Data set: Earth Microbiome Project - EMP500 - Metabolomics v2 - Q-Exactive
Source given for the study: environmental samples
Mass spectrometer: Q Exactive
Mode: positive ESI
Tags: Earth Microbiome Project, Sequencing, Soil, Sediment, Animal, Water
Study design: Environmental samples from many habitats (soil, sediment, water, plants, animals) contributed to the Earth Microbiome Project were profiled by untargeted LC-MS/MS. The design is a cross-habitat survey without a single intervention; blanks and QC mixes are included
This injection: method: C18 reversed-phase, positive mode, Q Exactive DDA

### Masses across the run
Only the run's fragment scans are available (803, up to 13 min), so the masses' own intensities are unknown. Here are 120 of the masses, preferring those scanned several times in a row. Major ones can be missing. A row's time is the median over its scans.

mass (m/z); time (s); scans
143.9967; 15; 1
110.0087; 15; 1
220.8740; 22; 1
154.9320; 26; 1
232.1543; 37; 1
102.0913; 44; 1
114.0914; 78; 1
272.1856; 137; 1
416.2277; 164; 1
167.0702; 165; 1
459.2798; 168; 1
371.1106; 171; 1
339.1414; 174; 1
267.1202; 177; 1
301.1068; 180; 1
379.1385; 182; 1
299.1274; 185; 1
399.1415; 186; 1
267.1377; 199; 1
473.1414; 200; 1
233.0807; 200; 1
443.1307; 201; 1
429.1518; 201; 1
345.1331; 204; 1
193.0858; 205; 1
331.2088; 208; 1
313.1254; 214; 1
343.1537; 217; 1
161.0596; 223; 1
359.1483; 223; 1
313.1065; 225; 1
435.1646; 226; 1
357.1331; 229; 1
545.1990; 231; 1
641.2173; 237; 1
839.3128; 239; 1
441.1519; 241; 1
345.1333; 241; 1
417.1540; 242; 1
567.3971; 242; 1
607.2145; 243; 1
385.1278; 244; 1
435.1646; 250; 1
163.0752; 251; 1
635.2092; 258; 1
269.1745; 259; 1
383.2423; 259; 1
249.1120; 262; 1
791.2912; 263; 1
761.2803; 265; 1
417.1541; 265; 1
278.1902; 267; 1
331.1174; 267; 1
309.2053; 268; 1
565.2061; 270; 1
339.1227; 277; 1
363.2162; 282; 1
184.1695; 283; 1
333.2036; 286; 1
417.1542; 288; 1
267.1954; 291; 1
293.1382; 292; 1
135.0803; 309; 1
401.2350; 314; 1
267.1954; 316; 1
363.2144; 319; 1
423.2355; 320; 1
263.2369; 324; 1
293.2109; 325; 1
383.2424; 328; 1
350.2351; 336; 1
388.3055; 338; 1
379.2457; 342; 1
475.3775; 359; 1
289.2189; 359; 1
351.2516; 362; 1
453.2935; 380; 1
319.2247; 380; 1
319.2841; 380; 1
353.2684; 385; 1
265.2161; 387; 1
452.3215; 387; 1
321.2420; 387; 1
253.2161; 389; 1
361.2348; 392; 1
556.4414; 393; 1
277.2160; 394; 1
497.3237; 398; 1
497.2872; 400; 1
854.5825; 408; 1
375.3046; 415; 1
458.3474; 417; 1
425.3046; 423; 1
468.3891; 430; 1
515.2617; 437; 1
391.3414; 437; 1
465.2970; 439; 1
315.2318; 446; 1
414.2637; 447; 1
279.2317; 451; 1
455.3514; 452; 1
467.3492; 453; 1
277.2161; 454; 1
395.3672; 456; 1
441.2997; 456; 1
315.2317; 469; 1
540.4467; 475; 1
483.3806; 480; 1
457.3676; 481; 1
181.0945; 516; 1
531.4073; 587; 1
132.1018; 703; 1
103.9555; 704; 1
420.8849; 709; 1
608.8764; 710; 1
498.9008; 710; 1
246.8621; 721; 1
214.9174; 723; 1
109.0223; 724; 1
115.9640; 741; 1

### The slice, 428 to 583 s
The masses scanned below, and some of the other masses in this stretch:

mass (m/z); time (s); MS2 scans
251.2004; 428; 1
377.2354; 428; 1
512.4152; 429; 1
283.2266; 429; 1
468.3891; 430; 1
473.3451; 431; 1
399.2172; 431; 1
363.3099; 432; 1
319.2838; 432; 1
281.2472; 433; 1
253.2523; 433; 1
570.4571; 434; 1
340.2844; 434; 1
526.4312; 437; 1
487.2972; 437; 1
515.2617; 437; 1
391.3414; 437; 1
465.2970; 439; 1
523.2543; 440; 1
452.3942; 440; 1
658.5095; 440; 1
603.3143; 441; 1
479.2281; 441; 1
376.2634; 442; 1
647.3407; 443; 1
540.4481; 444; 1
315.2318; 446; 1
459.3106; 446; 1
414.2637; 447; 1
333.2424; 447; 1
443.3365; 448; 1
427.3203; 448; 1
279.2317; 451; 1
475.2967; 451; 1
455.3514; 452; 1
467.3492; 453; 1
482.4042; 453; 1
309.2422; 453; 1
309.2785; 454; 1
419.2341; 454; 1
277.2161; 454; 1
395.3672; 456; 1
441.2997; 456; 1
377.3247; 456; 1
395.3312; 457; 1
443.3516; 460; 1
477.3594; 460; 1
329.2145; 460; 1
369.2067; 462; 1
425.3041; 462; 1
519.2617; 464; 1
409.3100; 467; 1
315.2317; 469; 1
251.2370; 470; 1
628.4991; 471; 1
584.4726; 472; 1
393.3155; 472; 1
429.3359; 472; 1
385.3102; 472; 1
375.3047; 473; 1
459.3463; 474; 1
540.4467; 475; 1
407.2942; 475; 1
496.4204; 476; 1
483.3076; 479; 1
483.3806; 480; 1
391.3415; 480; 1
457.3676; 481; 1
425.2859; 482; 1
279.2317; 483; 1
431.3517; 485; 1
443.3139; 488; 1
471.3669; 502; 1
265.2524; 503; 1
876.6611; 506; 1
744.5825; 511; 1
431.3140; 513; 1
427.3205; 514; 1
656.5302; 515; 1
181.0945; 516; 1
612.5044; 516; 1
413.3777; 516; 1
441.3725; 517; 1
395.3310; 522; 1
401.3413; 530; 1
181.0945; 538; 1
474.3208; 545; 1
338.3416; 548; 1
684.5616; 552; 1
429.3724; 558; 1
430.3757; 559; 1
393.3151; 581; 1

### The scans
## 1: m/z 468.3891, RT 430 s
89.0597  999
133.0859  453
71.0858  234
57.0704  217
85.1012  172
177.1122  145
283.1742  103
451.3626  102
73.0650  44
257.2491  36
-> [M+NH4]+ of C24H50O7; a weak lead is Hexaethylene glycol monododecyl ether, CCCCCCCCCCCCOCCOCCOCCOCCOCCOCCO or something close to it. Estimated probability 0.57.
Annotated peaks: 57.0704 C4H9+ | 71.0858 C5H11+ | 73.0650 C4H9O+ | 85.1012 C6H13+ | 283.1742 C12H27O7+ | 451.3626 C24H51O7+

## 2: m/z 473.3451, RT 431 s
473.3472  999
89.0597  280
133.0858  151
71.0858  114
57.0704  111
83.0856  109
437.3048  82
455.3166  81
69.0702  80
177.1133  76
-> Elutes with scan 1, and together they fit one molecule, C24H50O7, as [M+NH4]+ there and [M+Na]+ here. [M+Na]+ of C24H50O7; a weak lead is Hexaethylene glycol monododecyl ether, CCCCCCCCCCCCOCCOCCOCCOCCOCCOCCO or something close to it. Another ion of the same compound would help confirm this. Estimated probability 0.52.
Annotated peaks: 57.0704 C4H9+ | 69.0702 C5H9+ | 71.0858 C5H11+ | 83.0856 C6H11+ | 473.3472 C24H50NaO7+ (precursor)

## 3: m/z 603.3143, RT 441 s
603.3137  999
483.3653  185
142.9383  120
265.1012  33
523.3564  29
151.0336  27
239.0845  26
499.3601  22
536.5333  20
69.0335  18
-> Neutral losses: SO3 to 523.3564. Low-mass fragments fit 69.0335 C4H5O+.

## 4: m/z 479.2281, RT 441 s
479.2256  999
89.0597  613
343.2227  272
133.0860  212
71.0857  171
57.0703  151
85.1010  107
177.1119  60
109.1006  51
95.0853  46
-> Low-mass fragments fit 133.0860 C6H13O3+, 95.0853 C7H11+, 89.0597 C4H9O2+, 85.1010 C6H13+, 71.0857 C5H11+, 57.0703 C4H9+. Possible markers: 133.0860 (polyethylene glycol unit), 89.0597 (polyethylene glycol unit).

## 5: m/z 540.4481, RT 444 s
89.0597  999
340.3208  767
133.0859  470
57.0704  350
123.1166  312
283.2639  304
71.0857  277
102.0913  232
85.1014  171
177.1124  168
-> Composition C28H62NO8+; not identified further. Estimated probability 0.99. Likely class: Organooxygen compounds.
Annotated peaks: 57.0704 C4H9+ | 71.0857 C5H11+ | 85.1014 C6H13+ | 123.1166 C9H15+ | 283.2639 C18H35O2+

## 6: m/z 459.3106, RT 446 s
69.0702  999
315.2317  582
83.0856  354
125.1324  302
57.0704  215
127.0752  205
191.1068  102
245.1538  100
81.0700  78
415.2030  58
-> [M+H]+ of C28H42O5; a weak lead is Chaxine B, CC(C)C(C)C=CC(C)C1CCC2C(=CC(=O)OC3(C)CCC(O)CC3=O)C(=O)CCC21C or something close to it. Estimated probability 0.52.
Annotated peaks: 57.0704 C4H9+ | 69.0702 C5H9+ | 81.0700 C6H9+ | 83.0856 C6H11+ | 125.1324 C9H17+ | 127.0752 C7H11O2+ | 191.1068 C12H15O2+ | 245.1538 C16H21O2+ | 315.2317 C21H31O2+
Structure candidates for C28H42O5 [M+H]+, most likely first: Chaxine B, CC(C)C(C)C=CC(C)C1CCC2C(=CC(=O)OC3(C)CCC(O)CC3=O)C(=O)CCC21C, p=0.38 | CC(C)C(C)C=CC(C)C1CCC2C(=CC(=O)OC3CCC(C)(O)C(=O)C3)C(=O)CCC21C, p=0.22 | other, p=0.40

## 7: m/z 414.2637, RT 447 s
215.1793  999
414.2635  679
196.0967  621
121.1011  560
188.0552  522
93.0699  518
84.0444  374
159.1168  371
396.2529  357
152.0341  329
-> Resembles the [M+H]+ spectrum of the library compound (CC=CC1C(C)=CC2CCC(C)CC2C1(C)C(=O)c1c(O)c(CO)n(C)c1O, m/z 388.2482); the precursor differs by +C2H2. 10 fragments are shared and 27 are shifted. Formula C25H35NO4, [M+H]+. Reads as C2H2 more (two carbons and a double bond). The formula is firmer than the structure.
Annotated peaks: 84.0444 C4H6NO+ | 93.0699 C7H9+ | 121.1011 C9H13+ | 152.0341 C7H6NO3+ | 159.1168 C12H15+ | 196.0967 C10H14NO3+ | 215.1793 C16H23+ | 396.2529 C25H34NO3+ | 414.2635 C25H36NO4+ (precursor)

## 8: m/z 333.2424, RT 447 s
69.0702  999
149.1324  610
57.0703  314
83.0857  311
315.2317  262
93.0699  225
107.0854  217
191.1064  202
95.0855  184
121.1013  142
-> Ion C21H33O3+, likely [M+H]+ of C21H32O3; structure open. Estimated probability 0.81. Likely class: Prenol lipids.
Annotated peaks: 57.0703 C4H9+ | 69.0702 C5H9+ | 83.0857 C6H11+ | 93.0699 C7H9+ | 95.0855 C7H11+ | 107.0854 C8H11+ | 121.1013 C9H13+ | 149.1324 C11H17+ | 191.1064 C12H15O2+ | 315.2317 C21H31O2+
Structure candidates for C21H32O3 [M+H]+, most likely first: Demethylincisterol A3, CC(C)C(C)C=CC(C)C1CCC2C3=CC(=O)OC3(O)CCC21C, p=0.33 | Camphosterol A, CC(C=CC(C)C1CCC2C3=CC(=O)OC3CCC21C)C(C)CO, p=0.12 | Fusariumin C, CCC(C)C(C)C=CC(C)C1CCC2=C(C(=O)O)C(=O)CCC21C, p=0.05 | Fusosteride A, CC(C)C(C)C=CC(C)C1CCC2=C(CC(=O)O)C(=O)CCC21C, p=0.05 | other, p=0.45

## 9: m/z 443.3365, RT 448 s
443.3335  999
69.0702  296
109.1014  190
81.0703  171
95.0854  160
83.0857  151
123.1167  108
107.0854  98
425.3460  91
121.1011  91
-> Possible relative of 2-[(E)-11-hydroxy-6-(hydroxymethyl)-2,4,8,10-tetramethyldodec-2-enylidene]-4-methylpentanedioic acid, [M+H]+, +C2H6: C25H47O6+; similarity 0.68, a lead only. Formula candidates: C25H47O6+, score 0.77. Top candidate: [M+H]+ of C25H46O6. If C25H47O6+: assigned product ions: 123.1167 C9H15+, 121.1011 C9H13+, 109.1014 C8H13+, 107.0854 C8H11+, 95.0854 C7H11+, 83.0857 C6H11+, 81.0703 C6H9+, 69.0702 C5H9+.

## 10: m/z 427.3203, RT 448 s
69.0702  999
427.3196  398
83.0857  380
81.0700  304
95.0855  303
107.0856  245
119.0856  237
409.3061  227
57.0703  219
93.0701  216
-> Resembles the [M+H]+ spectrum of Ergosterol peroxide (CC(C)C(C)C=CC(C)C1CCC2C1(C)CCC1C23C=CC2(CC(O)CCC12C)OO3, m/z 429.3363); the precursor differs by -H2. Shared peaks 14, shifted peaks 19. So [M+H]+ of C28H42O3. Most simply two fewer hydrogens (one more ring or double bond), position undetermined. The formula is firmer than the structure.
Annotated peaks: 57.0703 C4H9+ | 69.0702 C5H9+ | 81.0700 C6H9+ | 83.0857 C6H11+ | 93.0701 C7H9+ | 95.0855 C7H11+ | 107.0856 C8H11+ | 119.0856 C9H11+ | 427.3196 C28H43O3+ (precursor)

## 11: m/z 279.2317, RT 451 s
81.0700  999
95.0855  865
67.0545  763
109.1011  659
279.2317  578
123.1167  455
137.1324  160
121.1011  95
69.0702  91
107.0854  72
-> Composition C18H31O2+; not identified further. Estimated probability 1.00.
Annotated peaks: 67.0545 C5H7+ | 69.0702 C5H9+ | 81.0700 C6H9+ | 95.0855 C7H11+ | 107.0854 C8H11+ | 109.1011 C8H13+ | 121.1011 C9H13+ | 123.1167 C9H15+ | 137.1324 C10H17+ | 279.2317 C18H31O2+ (precursor)

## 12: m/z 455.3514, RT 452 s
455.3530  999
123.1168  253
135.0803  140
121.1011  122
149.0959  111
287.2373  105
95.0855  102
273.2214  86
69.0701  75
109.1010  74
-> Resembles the [M+H]+ spectrum of 11-oxo-alpha-amyrin (CC1CCC2(C)CCC3(C)C(=CC(=O)C4C5(C)CCC(O)C(C)(C)C5CCC43C)C2C1C, m/z 441.3727); the precursor differs by +O -H2. (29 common, 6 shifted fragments) Formula C30H46O3, [M+H]+. The link is tentative.
Annotated peaks: 69.0701 C5H9+ | 95.0855 C7H11+ | 109.1010 C8H13+ | 121.1011 C9H13+ | 123.1168 C9H15+ | 135.0803 C9H11O+ | 149.0959 C10H13O+ | 287.2373 C20H31O+ | 455.3530 C30H47O3+ (precursor)

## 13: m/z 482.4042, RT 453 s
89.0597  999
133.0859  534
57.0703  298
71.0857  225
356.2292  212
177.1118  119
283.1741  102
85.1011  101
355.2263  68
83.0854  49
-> Ion C25H56NO7+, likely [M+NH4]+ of C25H52O7; structure open. Estimated probability 0.96. Likely class: Organooxygen compounds.
Annotated peaks: 57.0703 C4H9+ | 71.0857 C5H11+ | 83.0854 C6H11+ | 85.1011 C6H13+ | 283.1741 C12H27O7+

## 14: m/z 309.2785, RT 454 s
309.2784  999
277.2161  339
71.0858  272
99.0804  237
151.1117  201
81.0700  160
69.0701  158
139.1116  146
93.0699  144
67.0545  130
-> Composition C20H37O2+; not identified further. Estimated probability 1.00.
Annotated peaks: 67.0545 C5H7+ | 69.0701 C5H9+ | 71.0858 C5H11+ | 81.0700 C6H9+ | 93.0699 C7H9+ | 99.0804 C6H11O+ | 139.1116 C9H15O+ | 151.1117 C10H15O+ | 309.2784 C20H37O2+ (precursor)

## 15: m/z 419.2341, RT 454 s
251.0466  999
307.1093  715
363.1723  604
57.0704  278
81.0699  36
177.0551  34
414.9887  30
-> Composition C24H36O4P+; not identified further. Estimated probability 0.99. Likely class: Organic phosphoric acids and derivatives. Possibly formed in the source.
Annotated peaks: 57.0704 C4H9+ | 251.0466 C12H12O4P+ | 307.1093 C16H20O4P+ | 363.1723 C20H28O4P+

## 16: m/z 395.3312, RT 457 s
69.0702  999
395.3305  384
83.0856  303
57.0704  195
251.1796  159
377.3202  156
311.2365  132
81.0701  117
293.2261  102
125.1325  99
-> Ion C28H43O+, likely [M+H]+ of C28H42O; structure open. Estimated probability 0.77.
Annotated peaks: 57.0704 C4H9+ | 69.0702 C5H9+ | 81.0701 C6H9+ | 83.0856 C6H11+ | 125.1325 C9H17+ | 251.1796 C19H23+ | 293.2261 C22H29+ | 311.2365 C22H31O+ | 377.3202 C28H41+ | 395.3305 C28H43O+ (precursor)
Structure candidates, most likely first: CC(C)C(C)C=CC(C)C1CC=C2C3=C(CCC21C)C1(C)CCC(O)CC1=CC3 as [M+H]+, p=0.22 | Cerevisterol, CC(C)C(C)C=CC(C)C1CCC2C3=CC(O)C4(O)CC(O)CCC4(C)C3CCC21C as [M+H-2H2O]+, p=0.14 | other, p=0.64

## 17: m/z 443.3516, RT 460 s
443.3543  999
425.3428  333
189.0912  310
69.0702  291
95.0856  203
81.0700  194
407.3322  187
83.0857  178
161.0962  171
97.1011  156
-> Ion C29H47O3+, likely [M+H]+ of C29H46O3; structure open. Estimated probability 0.78.
Annotated peaks: 69.0702 C5H9+ | 81.0700 C6H9+ | 83.0857 C6H11+ | 95.0856 C7H11+ | 97.1011 C7H13+ | 161.0962 C11H13O+ | 189.0912 C12H13O2+ | 443.3543 C29H47O3+ (precursor)

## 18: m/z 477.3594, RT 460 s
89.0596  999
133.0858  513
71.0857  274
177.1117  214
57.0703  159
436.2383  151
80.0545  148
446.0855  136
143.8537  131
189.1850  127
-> Low-mass fragments fit 133.0858 C6H13O3+, 89.0596 C4H9O2+, 71.0857 C5H11+, 57.0703 C4H9+. Possible markers: 133.0858 (polyethylene glycol unit), 89.0596 (polyethylene glycol unit).

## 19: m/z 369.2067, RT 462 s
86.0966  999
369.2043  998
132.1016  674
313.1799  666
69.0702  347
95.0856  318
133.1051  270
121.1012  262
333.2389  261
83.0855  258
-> Low-mass fragments fit 132.1016 C6H14NO2+, 121.1012 C9H13+, 95.0856 C7H11+, 86.0966 C5H12N+, 83.0855 C6H11+, 69.0702 C5H9+. Possible markers: 86.0966 (leucine or isoleucine immonium).

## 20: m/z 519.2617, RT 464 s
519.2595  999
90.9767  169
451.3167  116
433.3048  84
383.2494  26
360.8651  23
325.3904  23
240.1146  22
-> Ion formula probably C32H36N2NaO3+. Another ion of the same compound would help confirm this.

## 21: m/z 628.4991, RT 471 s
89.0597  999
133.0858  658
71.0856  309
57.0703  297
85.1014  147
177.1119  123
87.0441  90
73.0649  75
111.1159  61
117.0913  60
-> Ion C32H70NO10+, likely [M+NH4]+ of C32H66O10; structure open. Estimated probability 0.97.
Annotated peaks: 57.0703 C4H9+ | 71.0856 C5H11+ | 73.0649 C4H9O+ | 85.1014 C6H13+ | 87.0441 C4H7O2+ | 89.0597 C4H9O2+ | 111.1159 C8H15+ | 117.0913 C6H13O2+ | 133.0858 C6H13O3+ | 177.1119 C8H17O4+
Structure candidates for C32H66O10 [M+NH4]+, most likely first: CCCCCCCCCCCCCCOCCOCCOCCOCCOCCOCCOCCOCCOCCO, p=0.50 | other, p=0.50

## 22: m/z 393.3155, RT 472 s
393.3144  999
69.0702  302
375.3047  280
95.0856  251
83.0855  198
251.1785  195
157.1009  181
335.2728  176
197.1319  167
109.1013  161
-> Composition C28H41O+; not identified further. Estimated probability 0.97.
Annotated peaks: 69.0702 C5H9+ | 83.0855 C6H11+ | 95.0856 C7H11+ | 109.1013 C8H13+ | 157.1009 C12H13+ | 197.1319 C15H17+ | 251.1785 C19H23+ | 335.2728 C25H35+ | 375.3047 C28H39+ | 393.3144 C28H41O+ (precursor)

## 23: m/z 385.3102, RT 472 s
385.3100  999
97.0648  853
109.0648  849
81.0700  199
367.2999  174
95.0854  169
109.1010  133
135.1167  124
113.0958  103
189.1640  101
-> Composition C26H41O2+; not identified further. Estimated probability 1.00.
Annotated peaks: 81.0700 C6H9+ | 95.0854 C7H11+ | 97.0648 C6H9O+ | 109.0648 C7H9O+ | 109.1010 C8H13+ | 113.0958 C7H13O+ | 135.1167 C10H15+ | 189.1640 C14H21+ | 367.2999 C26H39O+ | 385.3100 C26H41O2+ (precursor)

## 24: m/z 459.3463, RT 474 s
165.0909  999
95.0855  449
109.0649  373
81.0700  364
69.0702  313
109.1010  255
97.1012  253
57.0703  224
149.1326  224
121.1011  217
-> Composition C29H47O4+; not identified further. Estimated probability 0.96.
Annotated peaks: 57.0703 C4H9+ | 69.0702 C5H9+ | 81.0700 C6H9+ | 95.0855 C7H11+ | 97.1012 C7H13+ | 109.0649 C7H9O+ | 109.1010 C8H13+ | 121.1011 C9H13+ | 149.1326 C11H17+ | 165.0909 C10H13O2+
Structure candidates for C29H46O4 [M+H]+, most likely first: Cc1c(C)c2c(c(C=O)c1O)CCC(C)(C(=O)CCC(C)CCCC(C)CCCC(C)C)O2, p=0.24 | Cc1c(C)c2c(c(C)c1O)C=CC(C)(CCCC(C)CCCC(C)CCCC(C)C(=O)O)O2 (in silico), p=0.03 | other, p=0.73

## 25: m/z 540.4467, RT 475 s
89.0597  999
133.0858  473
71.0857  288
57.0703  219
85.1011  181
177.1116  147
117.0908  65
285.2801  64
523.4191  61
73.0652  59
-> Ion C28H62NO8+, likely [M+NH4]+ of C28H58O8; structure open. Estimated probability 0.97. Likely class: Organooxygen compounds.
Annotated peaks: 57.0703 C4H9+ | 71.0857 C5H11+ | 73.0652 C4H9O+ | 85.1011 C6H13+ | 117.0908 C6H13O2+ | 523.4191 C28H59O8+
Structure candidates for C28H58O8 [M+NH4]+, most likely first: CCCCCCCCCCCCCCOCCOCCOCCOCCOCCOCCOCCO, p=0.48 | other, p=0.52

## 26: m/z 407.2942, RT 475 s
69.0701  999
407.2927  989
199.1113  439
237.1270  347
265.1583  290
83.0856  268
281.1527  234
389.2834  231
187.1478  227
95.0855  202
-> Composition C28H39O2+; not identified further. Estimated probability 0.97.
Annotated peaks: 69.0701 C5H9+ | 83.0856 C6H11+ | 95.0855 C7H11+ | 187.1478 C14H19+ | 199.1113 C14H15O+ | 237.1270 C17H17O+ | 265.1583 C19H21O+ | 281.1527 C19H21O2+ | 389.2834 C28H37O+ | 407.2927 C28H39O2+ (precursor)

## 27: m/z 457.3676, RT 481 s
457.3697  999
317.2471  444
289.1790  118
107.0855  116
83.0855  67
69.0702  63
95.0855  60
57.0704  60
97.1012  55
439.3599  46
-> Composition C30H49O3+; not identified further. Estimated probability 1.00.
Annotated peaks: 57.0704 C4H9+ | 69.0702 C5H9+ | 83.0855 C6H11+ | 95.0855 C7H11+ | 97.1012 C7H13+ | 107.0855 C8H11+ | 289.1790 C18H25O3+ | 317.2471 C21H33O2+ | 457.3697 C30H49O3+ (precursor)

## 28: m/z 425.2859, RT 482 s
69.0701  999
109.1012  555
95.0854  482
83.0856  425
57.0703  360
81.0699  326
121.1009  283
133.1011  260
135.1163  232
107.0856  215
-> Formula candidates: C19H41N2O8+, score 0.10. Low-mass fragments fit 135.1163 C10H15+, 133.1011 C10H13+, 121.1009 C9H13+, 109.1012 C8H13+, 107.0856 C8H11+, 95.0854 C7H11+, 83.0856 C6H11+, 81.0699 C6H9+, 69.0701 C5H9+, 57.0703 C4H9+.

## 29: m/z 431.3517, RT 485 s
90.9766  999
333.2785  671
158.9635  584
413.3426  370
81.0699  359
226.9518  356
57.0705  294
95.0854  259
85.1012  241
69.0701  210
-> Ion formula probably C28H47O3+. Estimated probability 0.81.
Annotated peaks: 57.0705 C4H9+ | 69.0701 C5H9+ | 81.0699 C6H9+ | 85.1012 C6H13+ | 95.0854 C7H11+ | 333.2785 C22H37O2+

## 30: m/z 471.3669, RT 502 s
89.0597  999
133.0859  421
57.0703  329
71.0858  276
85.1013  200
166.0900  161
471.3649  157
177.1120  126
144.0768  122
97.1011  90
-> Ion formula probably C25H52NaO6+. Another ion of the same compound would help confirm this. Estimated probability 0.69.
Annotated peaks: 57.0703 C4H9+ | 71.0858 C5H11+ | 85.1013 C6H13+ | 97.1011 C7H13+ | 471.3649 C25H52NaO6+ (precursor)

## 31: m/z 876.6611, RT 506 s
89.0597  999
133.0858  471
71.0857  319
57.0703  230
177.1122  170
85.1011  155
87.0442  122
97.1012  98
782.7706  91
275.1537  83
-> [M+NH4]+ of C44H90O15; a weak lead is CCCCCCCCCCCCCCCCOCCOCCOCCOCCOCCOCCOCCOCCOCCOCCOCCOCCOCCOCCO or something close to it. Estimated probability 0.58.
Annotated peaks: 57.0703 C4H9+ | 71.0857 C5H11+ | 85.1011 C6H13+ | 87.0442 C4H7O2+ | 89.0597 C4H9O2+ | 97.1012 C7H13+ | 133.0858 C6H13O3+ | 177.1122 C8H17O4+

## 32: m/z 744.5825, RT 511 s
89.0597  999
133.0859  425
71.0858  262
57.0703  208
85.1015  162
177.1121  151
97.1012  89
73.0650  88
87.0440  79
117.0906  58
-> Ion C38H82NO12+, likely [M+NH4]+ of C38H78O12; structure open. Estimated probability 0.96.
Annotated peaks: 57.0703 C4H9+ | 71.0858 C5H11+ | 73.0650 C4H9O+ | 85.1015 C6H13+ | 87.0440 C4H7O2+ | 89.0597 C4H9O2+ | 97.1012 C7H13+ | 117.0906 C6H13O2+ | 133.0859 C6H13O3+ | 177.1121 C8H17O4+
Structure candidates for C38H78O12 [M+NH4]+, most likely first: CCCCCCCCCCCCCCCCOCCOCCOCCOCCOCCOCCOCCOCCOCCOCCOCCO, p=0.44 | other, p=0.56

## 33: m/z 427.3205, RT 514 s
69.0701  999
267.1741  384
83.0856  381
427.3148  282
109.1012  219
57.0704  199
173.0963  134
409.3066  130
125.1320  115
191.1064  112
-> Composition C28H43O3+; not identified further. Estimated probability 1.00.
Annotated peaks: 57.0704 C4H9+ | 69.0701 C5H9+ | 83.0856 C6H11+ | 109.1012 C8H13+ | 125.1320 C9H17+ | 173.0963 C12H13O+ | 191.1064 C12H15O2+ | 267.1741 C19H23O+

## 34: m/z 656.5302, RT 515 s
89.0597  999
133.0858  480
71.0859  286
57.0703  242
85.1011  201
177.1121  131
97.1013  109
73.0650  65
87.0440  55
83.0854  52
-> [M+NH4]+ of C34H70O10; probably CCCCCCCCCCCCCCCCOCCOCCOCCOCCOCCOCCOCCOCCOCCO or a near isomer. Estimated probability 0.71.
Annotated peaks: 57.0703 C4H9+ | 71.0859 C5H11+ | 73.0650 C4H9O+ | 83.0854 C6H11+ | 85.1011 C6H13+ | 87.0440 C4H7O2+ | 97.1013 C7H13+

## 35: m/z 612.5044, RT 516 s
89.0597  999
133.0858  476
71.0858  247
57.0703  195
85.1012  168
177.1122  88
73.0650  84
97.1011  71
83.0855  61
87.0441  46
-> [M+NH4]+ of C32H66O9; a weak lead is CCCCCCCCCCCCOCCOCCOCCOCCOCCOCCOCCOCCOCCCC or something close to it. Estimated probability 0.64.
Annotated peaks: 57.0703 C4H9+ | 71.0858 C5H11+ | 73.0650 C4H9O+ | 83.0855 C6H11+ | 85.1012 C6H13+ | 87.0441 C4H7O2+ | 97.1011 C7H13+

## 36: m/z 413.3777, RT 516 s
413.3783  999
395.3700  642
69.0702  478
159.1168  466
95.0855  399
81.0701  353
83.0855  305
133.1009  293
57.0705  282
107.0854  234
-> Composition C29H49O+; not identified further. Estimated probability 1.00.
Annotated peaks: 57.0705 C4H9+ | 69.0702 C5H9+ | 81.0701 C6H9+ | 83.0855 C6H11+ | 95.0855 C7H11+ | 107.0854 C8H11+ | 133.1009 C10H13+ | 159.1168 C12H15+ | 413.3783 C29H49O+ (precursor)

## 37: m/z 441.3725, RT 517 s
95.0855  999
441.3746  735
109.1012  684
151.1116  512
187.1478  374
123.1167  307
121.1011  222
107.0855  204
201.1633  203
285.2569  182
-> Ion C30H49O2+, likely [M+H]+ of C30H48O2; structure open. Estimated probability 0.87.
Annotated peaks: 95.0855 C7H11+ | 107.0855 C8H11+ | 109.1012 C8H13+ | 121.1011 C9H13+ | 123.1167 C9H15+ | 151.1116 C10H15O+ | 187.1478 C14H19+ | 201.1633 C15H21+ | 285.2569 C21H33+ | 441.3746 C30H49O2+ (precursor)
Structure candidates for C30H48O2 [M+H]+, most likely first: 22-Hydoxy-2-hopen-1-one, CC(C)(O)C1CCC2(C)C1CCC1(C)C2CCC2C3(C)C(=O)C=CC(C)(C)C3CCC21C, p=0.49 | Kulinone, CC(C)=CCCC(C)C1C(O)CC2(C)C3=CCC4C(C)(C)C(=O)CCC4(C)C3CCC12C, p=0.10 | CC1C(=O)C=CC2C1(C)CCC1C2(C)CCC2(C)C3CC(C)(C)CC(O)C3(C)CCC12C, p=0.03 | other, p=0.38

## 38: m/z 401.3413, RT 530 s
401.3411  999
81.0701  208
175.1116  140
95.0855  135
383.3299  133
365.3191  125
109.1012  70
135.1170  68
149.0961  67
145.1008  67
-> Composition C27H45O2+; not identified further. Estimated probability 1.00.
Annotated peaks: 81.0701 C6H9+ | 95.0855 C7H11+ | 109.1012 C8H13+ | 135.1170 C10H15+ | 145.1008 C11H13+ | 149.0961 C10H13O+ | 175.1116 C12H15O+ | 365.3191 C27H41+ | 383.3299 C27H43O+ | 401.3411 C27H45O2+ (precursor)

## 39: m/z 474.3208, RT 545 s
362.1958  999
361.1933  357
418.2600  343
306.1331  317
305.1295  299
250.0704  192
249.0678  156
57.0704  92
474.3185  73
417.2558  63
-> Composition C29H46O3P+; not identified further. The selected precursor is its M+1 isotope peak.

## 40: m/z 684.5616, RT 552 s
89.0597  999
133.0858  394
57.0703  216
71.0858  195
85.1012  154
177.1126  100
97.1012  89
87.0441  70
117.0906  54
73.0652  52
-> [M+NH4]+ of C36H74O10; a weak lead is CCCCCCCCCCCCCCCCCCOCCOCCOCCOCCOCCOCCOCCOCCOCCO or something close to it. Estimated probability 0.54.
Annotated peaks: 57.0703 C4H9+ | 71.0858 C5H11+ | 73.0652 C4H9O+ | 85.1012 C6H13+ | 87.0441 C4H7O2+ | 97.1012 C7H13+ | 117.0906 C6H13O2+

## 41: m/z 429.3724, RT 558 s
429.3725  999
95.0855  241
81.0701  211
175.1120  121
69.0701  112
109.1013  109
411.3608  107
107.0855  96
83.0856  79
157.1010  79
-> Composition C29H49O2+; not identified further. Estimated probability 1.00.
Annotated peaks: 69.0701 C5H9+ | 81.0701 C6H9+ | 83.0856 C6H11+ | 95.0855 C7H11+ | 107.0855 C8H11+ | 109.1013 C8H13+ | 157.1010 C12H13+ | 175.1120 C12H15O+ | 411.3608 C29H47O+ | 429.3725 C29H49O2+ (precursor)

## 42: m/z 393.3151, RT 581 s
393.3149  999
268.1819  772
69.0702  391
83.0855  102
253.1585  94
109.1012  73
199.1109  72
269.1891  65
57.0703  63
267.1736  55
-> Composition C28H41O+; not identified further. Estimated probability 0.91.
Annotated peaks: 57.0703 C4H9+ | 69.0702 C5H9+ | 83.0855 C6H11+ | 109.1012 C8H13+ | 199.1109 C14H15O+ | 253.1585 C18H21O+ | 267.1736 C19H23O+ | 268.1819 C19H24O+• | 269.1891 C19H25O+ | 393.3149 C28H41O+ (precursor)

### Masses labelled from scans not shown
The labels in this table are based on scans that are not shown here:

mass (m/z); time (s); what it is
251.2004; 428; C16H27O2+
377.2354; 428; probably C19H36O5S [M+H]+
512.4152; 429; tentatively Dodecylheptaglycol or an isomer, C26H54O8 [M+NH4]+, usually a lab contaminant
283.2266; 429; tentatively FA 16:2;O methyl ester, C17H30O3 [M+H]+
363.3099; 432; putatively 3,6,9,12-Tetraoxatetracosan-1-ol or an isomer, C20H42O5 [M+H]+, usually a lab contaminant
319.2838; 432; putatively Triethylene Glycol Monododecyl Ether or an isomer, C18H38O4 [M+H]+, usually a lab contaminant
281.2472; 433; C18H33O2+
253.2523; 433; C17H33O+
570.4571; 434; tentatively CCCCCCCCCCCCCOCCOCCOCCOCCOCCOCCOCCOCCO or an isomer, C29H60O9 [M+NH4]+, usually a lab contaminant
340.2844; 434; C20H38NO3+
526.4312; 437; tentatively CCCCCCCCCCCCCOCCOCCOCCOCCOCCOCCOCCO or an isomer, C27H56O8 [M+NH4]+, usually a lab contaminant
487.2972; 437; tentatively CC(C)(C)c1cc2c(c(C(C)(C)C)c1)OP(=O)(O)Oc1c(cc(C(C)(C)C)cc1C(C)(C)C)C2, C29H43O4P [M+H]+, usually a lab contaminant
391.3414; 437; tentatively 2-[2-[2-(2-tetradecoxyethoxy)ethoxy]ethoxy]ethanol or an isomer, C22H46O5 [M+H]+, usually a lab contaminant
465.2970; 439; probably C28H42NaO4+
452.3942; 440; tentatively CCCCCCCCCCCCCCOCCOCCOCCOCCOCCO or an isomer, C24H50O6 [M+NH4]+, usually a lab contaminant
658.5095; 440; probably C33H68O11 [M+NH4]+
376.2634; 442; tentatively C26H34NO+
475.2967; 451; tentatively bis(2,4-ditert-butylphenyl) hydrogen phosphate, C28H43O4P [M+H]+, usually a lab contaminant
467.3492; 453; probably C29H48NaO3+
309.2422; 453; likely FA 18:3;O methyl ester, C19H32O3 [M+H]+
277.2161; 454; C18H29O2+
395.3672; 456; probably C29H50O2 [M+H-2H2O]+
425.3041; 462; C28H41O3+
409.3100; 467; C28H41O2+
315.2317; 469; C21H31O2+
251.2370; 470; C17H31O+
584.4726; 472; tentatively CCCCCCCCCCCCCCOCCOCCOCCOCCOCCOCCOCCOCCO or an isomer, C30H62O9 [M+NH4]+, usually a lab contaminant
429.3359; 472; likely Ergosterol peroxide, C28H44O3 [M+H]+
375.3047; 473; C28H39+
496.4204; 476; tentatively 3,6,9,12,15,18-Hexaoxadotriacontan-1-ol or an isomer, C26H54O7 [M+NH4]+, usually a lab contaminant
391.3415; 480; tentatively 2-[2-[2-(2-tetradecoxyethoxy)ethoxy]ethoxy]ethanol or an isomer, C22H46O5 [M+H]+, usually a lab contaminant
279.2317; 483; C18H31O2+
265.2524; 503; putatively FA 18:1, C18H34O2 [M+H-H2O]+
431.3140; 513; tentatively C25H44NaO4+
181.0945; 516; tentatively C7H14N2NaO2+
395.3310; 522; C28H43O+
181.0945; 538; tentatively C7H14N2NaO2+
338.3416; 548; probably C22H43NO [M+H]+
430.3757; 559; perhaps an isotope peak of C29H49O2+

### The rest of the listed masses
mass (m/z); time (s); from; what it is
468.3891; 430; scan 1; tentatively Hexaethylene glycol monododecyl ether or an isomer, C24H50O7 [M+NH4]+, usually a lab contaminant
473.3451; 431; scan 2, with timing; probably [M+Na]+ of the molecule that gives 468.3891 (tentatively Hexaethylene glycol monododecyl ether or an isomer), usually a lab contaminant
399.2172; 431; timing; probably [M+Na]+ of the molecule that gives 377.2354 (C19H36O5S)
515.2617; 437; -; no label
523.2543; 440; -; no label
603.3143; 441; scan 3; no label
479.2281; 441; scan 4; no label
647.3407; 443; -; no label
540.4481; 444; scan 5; C28H62NO8+
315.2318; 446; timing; probably [M+H-H2O]+ of the molecule that gives 333.2424 (C21H32O3)
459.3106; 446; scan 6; tentatively Chaxine B or an isomer, C28H42O5 [M+H]+
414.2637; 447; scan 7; probably C25H35NO4 [M+H]+
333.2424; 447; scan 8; probably C21H32O3 [M+H]+
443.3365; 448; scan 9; no label
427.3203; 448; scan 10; probably C28H42O3 [M+H]+
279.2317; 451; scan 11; C18H31O2+
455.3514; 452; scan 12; probably C30H46O3 [M+H]+
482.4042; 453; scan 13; probably C25H52O7 [M+NH4]+
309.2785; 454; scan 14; C20H37O2+
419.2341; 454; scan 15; C24H36O4P+
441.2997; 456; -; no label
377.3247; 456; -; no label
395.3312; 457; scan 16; probably C28H42O [M+H]+
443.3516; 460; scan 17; probably C29H46O3 [M+H]+
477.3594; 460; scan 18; no label
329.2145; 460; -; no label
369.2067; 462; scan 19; no label
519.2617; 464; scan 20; tentatively C32H36N2NaO3+
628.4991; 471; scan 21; probably C32H66O10 [M+NH4]+
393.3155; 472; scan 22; C28H41O+
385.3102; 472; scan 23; C26H41O2+
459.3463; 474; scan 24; C29H47O4+
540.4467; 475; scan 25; probably C28H58O8 [M+NH4]+
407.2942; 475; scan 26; C28H39O2+
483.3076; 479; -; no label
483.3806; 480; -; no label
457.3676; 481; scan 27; C30H49O3+
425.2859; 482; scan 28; no label
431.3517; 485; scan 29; tentatively C28H47O3+
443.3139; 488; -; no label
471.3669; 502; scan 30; tentatively C25H52NaO6+
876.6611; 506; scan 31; tentatively CCCCCCCCCCCCCCCCOCCOCCOCCOCCOCCOCCOCCOCCOCCOCCOCCOCCOCCOCCO or an isomer, C44H90O15 [M+NH4]+, usually a lab contaminant
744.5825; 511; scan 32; probably C38H78O12 [M+NH4]+
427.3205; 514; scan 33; C28H43O3+
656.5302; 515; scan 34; likely CCCCCCCCCCCCCCCCOCCOCCOCCOCCOCCOCCOCCOCCOCCO or an isomer, C34H70O10 [M+NH4]+, usually a lab contaminant
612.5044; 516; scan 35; tentatively CCCCCCCCCCCCOCCOCCOCCOCCOCCOCCOCCOCCOCCCC or an isomer, C32H66O9 [M+NH4]+, usually a lab contaminant
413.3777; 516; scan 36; C29H49O+
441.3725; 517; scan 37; probably C30H48O2 [M+H]+
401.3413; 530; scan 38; C27H45O2+
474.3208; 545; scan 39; perhaps an isotope peak of C29H46O3P+
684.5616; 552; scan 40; tentatively CCCCCCCCCCCCCCCCCCOCCOCCOCCOCCOCCOCCOCCOCCOCCO or an isomer, C36H74O10 [M+NH4]+, usually a lab contaminant
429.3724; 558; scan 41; C29H49O2+
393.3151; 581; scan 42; C28H41O+

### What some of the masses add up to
- At 428 s, 2 masses probably come from one molecule, C19H36O5S: 377.2354 [M+H]+ and 399.2172 [M+Na]+.
- At 430 s, 2 masses probably come from one molecule, tentatively Hexaethylene glycol monododecyl ether or an isomer (C24H50O7), usually a lab contaminant: 468.3891 [M+NH4]+ and 473.3451 [M+Na]+.
- At 447 s, 2 masses probably come from one molecule, C21H32O3: 333.2424 [M+H]+ and 315.2318 [M+H-H2O]+.